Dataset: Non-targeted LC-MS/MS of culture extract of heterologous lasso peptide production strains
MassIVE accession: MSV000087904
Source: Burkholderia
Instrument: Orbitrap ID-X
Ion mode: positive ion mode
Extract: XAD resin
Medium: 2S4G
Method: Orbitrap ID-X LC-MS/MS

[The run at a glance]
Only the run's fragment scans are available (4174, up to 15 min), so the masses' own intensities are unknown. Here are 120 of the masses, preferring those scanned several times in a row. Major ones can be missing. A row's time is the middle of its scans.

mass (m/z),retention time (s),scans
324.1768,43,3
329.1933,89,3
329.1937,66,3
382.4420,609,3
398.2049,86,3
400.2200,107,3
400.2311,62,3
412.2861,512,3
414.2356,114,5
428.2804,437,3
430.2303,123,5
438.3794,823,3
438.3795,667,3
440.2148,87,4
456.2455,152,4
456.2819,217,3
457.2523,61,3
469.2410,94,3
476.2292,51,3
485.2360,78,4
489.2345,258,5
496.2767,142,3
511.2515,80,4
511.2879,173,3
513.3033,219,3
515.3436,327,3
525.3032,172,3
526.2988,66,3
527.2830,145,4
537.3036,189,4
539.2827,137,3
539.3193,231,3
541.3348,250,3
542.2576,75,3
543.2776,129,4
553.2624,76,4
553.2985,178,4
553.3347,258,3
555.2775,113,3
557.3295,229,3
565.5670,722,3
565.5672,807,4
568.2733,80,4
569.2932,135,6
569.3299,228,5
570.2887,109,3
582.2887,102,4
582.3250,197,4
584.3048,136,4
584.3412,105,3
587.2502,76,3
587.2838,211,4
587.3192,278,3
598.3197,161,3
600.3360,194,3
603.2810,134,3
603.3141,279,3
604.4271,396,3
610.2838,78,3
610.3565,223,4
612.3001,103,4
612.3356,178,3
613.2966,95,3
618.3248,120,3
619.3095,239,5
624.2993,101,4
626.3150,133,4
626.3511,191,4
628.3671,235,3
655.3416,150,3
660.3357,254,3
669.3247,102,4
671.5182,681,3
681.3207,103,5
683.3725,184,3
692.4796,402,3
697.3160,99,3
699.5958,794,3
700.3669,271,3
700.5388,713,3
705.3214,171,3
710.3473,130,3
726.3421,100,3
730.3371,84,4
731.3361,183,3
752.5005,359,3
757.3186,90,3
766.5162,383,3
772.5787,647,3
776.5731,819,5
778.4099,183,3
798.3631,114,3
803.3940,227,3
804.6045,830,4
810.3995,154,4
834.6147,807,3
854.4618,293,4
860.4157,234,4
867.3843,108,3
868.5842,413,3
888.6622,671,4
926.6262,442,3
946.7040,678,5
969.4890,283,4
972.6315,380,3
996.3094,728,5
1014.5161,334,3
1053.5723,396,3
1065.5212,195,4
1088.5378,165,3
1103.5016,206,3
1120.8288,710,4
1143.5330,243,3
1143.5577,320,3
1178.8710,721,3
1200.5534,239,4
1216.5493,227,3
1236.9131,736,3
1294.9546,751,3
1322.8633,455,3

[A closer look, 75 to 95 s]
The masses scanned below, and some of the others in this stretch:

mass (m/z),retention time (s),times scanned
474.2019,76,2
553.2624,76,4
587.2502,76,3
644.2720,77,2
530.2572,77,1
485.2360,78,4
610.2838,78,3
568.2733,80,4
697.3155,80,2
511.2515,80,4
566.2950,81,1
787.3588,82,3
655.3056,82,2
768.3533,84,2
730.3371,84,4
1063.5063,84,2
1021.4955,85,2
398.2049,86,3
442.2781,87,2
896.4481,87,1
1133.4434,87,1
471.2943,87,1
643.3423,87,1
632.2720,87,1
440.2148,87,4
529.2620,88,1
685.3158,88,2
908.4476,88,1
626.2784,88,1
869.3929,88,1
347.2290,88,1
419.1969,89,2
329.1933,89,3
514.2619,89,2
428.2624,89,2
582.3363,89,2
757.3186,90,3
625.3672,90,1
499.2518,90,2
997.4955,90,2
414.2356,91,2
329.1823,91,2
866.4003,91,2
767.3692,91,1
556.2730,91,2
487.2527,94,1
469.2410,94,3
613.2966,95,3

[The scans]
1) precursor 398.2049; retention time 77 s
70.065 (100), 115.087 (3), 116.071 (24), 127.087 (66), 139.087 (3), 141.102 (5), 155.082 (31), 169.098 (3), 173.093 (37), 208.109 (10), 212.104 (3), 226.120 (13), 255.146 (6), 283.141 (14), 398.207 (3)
[M+H]+ of C17H27N5O6; probably CC(NC(=O)C1CCCN1C(=O)CN)C(=O)NCC(=O)N1CCCC1C(=O)O or a near isomer. Estimated probability 0.78. Class: Polypeptides.

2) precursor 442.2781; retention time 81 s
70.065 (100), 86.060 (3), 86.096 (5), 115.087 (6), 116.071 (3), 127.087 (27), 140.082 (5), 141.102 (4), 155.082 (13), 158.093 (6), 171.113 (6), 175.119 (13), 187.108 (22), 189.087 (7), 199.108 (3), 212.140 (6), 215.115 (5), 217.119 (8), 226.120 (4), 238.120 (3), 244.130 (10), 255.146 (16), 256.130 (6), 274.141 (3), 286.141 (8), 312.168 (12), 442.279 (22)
C19H36N7O5+; most likely C19H35N7O5 as [M+H]+. No structure assigned. Estimated probability 0.99. Class: Polypeptides.

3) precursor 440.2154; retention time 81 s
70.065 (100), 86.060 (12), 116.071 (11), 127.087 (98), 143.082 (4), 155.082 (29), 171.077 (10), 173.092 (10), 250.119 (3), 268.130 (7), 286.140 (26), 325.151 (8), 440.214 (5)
C19H30N5O7+; most likely C19H29N5O7 as [M+H]+. No structure assigned. Estimated probability 1.00.
Chance of each structure for C19H29N5O7 [M+H]+:
48% NCC(=O)N1CCCC1C(=O)N1CC(O)CC1C(=O)NCC(=O)N1CCCC1C(=O)O
52% something else

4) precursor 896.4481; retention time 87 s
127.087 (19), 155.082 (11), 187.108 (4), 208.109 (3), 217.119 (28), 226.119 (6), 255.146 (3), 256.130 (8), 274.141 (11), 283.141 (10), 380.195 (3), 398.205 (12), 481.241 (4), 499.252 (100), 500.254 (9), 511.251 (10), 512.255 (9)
Tentatively NCC(=O)N1CCCC1C(=O)N1CC(O)CC1C(=O)NCC(=O)N1CCCC1C(=O)O or a related isomer (C19H29N5O7, [2M+NH4]+). This ion alone may not settle the call. Estimated probability 0.66.

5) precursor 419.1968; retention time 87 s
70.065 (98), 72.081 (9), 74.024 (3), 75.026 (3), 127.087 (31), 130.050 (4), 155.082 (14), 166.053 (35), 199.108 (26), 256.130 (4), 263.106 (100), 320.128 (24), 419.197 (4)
By mass alone: 72.081 C4H10N+, 70.065 C4H8N+. Tentative formulas, best first: C17H31N4O6S+ 0.21.

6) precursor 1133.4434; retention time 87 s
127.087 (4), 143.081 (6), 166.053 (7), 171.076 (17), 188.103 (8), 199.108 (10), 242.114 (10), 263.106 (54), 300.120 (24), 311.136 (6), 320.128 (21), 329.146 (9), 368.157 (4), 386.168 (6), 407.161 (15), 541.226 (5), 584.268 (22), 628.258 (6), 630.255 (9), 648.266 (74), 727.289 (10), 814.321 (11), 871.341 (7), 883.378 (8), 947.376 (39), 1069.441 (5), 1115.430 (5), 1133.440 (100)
By mass alone: 171.076 C7H11N2O3+, 143.081 C6H11N2O2+.

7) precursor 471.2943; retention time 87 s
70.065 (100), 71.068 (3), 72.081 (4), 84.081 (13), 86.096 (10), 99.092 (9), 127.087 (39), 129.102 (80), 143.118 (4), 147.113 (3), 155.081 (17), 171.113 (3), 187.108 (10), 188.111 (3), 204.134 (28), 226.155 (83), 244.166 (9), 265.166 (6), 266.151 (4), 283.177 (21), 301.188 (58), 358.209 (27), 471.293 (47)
By mass alone: 129.102 C6H13N2O+, 99.092 C5H11N2+, 86.096 C5H12N+, 84.081 C5H10N+, 70.065 C4H8N+.

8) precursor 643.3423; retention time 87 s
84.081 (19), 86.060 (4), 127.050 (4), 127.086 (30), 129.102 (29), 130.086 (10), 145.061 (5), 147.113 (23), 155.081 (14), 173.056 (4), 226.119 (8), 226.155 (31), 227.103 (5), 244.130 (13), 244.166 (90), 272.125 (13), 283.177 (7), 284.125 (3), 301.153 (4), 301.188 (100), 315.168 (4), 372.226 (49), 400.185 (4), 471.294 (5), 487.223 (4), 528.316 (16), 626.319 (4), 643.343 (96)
By mass alone: 147.113 C6H15N2O2+, 145.061 C5H9N2O3+, 130.086 C6H12NO2+, 129.102 C6H13N2O+, 84.081 C5H10N+. Tentative formulas, best first: C27H47N8O10+ 0.29.

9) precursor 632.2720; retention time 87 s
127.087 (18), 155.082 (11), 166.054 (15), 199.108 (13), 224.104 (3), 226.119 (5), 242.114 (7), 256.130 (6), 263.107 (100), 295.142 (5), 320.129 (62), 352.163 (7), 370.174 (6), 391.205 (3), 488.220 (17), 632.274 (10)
Tentative composition C33H38N5O8+. Estimated probability 0.81.

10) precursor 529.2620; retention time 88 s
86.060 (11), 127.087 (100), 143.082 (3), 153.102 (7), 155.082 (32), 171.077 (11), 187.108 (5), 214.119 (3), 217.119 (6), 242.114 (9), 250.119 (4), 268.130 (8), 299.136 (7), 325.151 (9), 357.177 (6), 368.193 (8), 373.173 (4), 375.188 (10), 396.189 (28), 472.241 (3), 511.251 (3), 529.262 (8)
Tentative composition C22H37N6O9+. This ion alone may not settle the call. Estimated probability 0.86.

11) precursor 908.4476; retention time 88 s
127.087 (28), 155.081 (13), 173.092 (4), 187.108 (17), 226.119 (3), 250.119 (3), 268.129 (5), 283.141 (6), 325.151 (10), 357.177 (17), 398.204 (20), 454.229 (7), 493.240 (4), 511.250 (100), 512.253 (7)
No confident match or formula.

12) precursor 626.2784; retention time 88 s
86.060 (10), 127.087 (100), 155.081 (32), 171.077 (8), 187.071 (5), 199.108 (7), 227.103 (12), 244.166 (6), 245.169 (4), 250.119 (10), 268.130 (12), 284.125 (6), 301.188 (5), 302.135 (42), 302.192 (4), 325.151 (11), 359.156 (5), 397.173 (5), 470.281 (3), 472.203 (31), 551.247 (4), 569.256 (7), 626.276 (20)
C26H40N7O11+; most likely C26H39N7O11 as [M+H]+. No structure assigned. Estimated probability 0.87.

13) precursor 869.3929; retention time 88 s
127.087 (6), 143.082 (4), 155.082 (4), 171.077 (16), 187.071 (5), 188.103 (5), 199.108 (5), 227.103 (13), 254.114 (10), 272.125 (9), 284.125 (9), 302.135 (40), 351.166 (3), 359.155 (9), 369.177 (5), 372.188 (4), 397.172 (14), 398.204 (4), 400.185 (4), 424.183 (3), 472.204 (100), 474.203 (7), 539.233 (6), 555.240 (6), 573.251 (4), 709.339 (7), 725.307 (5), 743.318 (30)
By mass alone: 171.077 C7H11N2O3+.

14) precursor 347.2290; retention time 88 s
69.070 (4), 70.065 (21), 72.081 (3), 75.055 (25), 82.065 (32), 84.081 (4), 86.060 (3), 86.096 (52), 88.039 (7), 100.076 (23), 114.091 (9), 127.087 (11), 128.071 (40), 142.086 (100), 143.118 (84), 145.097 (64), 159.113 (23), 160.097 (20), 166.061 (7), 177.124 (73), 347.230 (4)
Tentative composition C15H31N4O5+. Estimated probability 0.86.
Chance of each structure for C15H30N4O5 [M+H]+:
9% CCC(C)C(NC(=O)CN)C(=O)NC(CCC(O)CNC)C(=O)O (in silico)
6% CCC(C)C(N)C(=O)NCC(=O)NC(CCC(O)CN)C(=O)OC (in silico)
85% something else

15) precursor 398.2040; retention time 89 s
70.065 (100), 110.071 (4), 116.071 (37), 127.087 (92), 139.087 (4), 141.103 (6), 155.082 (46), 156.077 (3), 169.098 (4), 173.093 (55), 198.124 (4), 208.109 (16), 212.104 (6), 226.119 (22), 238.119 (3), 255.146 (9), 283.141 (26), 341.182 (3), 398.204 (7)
[M+H]+ of C17H27N5O6; probably CC(NC(=O)C1CCCN1C(=O)CN)C(=O)NCC(=O)N1CCCC1C(=O)O or a near isomer. Estimated probability 0.79.

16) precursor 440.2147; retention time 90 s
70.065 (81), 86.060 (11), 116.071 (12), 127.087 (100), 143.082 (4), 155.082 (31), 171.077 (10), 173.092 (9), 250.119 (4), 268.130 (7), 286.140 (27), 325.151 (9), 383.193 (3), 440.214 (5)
Tentatively NCC(=O)N1CCCC1C(=O)N1CC(O)CC1C(=O)NCC(=O)N1CCCC1C(=O)O or a related isomer (C19H29N5O7, [M+H]+). Estimated probability 0.70.

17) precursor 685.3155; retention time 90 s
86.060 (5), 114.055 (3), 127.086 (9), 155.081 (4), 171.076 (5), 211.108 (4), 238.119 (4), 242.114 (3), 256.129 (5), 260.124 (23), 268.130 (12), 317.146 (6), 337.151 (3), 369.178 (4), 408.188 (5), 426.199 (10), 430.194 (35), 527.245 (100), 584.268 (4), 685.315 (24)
Tentative composition C28H45N8O12+. Estimated probability 0.59.

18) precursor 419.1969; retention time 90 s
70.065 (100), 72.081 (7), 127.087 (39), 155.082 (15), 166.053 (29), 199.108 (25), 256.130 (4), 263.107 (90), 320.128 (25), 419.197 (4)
By mass alone: 72.081 C4H10N+, 70.065 C4H8N+. Tentative formulas, best first: C17H31N4O6S+ 0.13.

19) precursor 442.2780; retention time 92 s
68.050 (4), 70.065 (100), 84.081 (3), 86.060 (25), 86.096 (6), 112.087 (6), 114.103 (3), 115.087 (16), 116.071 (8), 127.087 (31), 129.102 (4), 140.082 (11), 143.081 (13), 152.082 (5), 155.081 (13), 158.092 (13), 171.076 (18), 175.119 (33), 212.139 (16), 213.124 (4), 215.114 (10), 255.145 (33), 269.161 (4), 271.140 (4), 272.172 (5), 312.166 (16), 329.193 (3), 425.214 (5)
C19H36N7O5+; most likely C19H35N7O5 as [M+H]+. No structure assigned. Estimated probability 0.99. Class: Polypeptides.

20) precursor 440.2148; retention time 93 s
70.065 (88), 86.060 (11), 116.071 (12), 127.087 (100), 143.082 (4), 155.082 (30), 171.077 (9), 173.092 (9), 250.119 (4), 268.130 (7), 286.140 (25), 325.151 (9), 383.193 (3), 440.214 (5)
Tentatively NCC(=O)N1CCCC1C(=O)N1CC(O)CC1C(=O)NCC(=O)N1CCCC1C(=O)O or a related isomer (C19H29N5O7, [M+H]+). Estimated probability 0.69.

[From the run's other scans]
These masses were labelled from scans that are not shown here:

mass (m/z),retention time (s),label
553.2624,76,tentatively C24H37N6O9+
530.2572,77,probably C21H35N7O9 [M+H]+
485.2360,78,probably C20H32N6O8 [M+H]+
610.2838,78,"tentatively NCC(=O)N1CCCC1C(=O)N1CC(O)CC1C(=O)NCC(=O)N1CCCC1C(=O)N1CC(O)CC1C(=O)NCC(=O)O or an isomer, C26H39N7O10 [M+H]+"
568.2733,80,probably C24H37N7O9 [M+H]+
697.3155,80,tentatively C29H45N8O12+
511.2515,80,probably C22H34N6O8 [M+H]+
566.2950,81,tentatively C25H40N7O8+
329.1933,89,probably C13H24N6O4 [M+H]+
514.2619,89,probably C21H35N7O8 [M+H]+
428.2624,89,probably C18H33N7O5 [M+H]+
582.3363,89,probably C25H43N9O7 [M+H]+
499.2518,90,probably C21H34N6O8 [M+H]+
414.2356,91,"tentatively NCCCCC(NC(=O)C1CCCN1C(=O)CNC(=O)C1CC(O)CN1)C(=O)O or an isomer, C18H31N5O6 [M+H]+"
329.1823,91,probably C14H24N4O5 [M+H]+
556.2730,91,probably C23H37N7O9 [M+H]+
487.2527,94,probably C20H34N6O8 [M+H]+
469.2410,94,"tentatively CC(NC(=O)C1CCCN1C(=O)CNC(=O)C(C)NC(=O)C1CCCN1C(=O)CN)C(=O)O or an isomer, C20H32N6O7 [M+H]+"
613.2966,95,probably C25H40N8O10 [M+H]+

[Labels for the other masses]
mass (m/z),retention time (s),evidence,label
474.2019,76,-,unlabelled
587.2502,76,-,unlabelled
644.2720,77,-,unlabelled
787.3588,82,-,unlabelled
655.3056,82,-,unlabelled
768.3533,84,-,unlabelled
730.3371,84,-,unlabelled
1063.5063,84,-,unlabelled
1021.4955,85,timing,probably [2M+H]+ of the molecule that gives 511.2515 (C22H34N6O8)
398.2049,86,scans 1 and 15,"likely CC(NC(=O)C1CCCN1C(=O)CN)C(=O)NCC(=O)N1CCCC1C(=O)O or an isomer, C17H27N5O6 [M+H]+"
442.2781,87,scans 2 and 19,probably C19H35N7O5 [M+H]+
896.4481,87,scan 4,"tentatively NCC(=O)N1CCCC1C(=O)N1CC(O)CC1C(=O)NCC(=O)N1CCCC1C(=O)O or an isomer, C19H29N5O7 [2M+NH4]+"
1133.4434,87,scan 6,unlabelled
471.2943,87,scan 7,unlabelled
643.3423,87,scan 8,unlabelled
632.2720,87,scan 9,tentatively C33H38N5O8+
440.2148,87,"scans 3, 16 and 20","tentatively NCC(=O)N1CCCC1C(=O)N1CC(O)CC1C(=O)NCC(=O)N1CCCC1C(=O)O or an isomer, C19H29N5O7 [M+H]+"
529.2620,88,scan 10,tentatively C22H37N6O9+
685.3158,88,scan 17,tentatively C28H45N8O12+
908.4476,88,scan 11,unlabelled
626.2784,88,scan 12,probably C26H39N7O11 [M+H]+
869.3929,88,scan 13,unlabelled
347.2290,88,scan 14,tentatively C15H31N4O5+
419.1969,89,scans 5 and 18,unlabelled
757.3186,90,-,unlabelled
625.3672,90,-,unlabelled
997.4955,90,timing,probably [2M+H]+ of the molecule that gives 499.2518 (C21H34N6O8)
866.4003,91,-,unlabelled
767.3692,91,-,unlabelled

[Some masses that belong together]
- At 80 s, 2 masses probably come from one molecule, C22H34N6O8: 511.2515 [M+H]+ and 1021.4955 [2M+H]+.
- At 90 s, 2 masses probably come from one molecule, C21H34N6O8: 499.2518 [M+H]+ and 997.4955 [2M+H]+.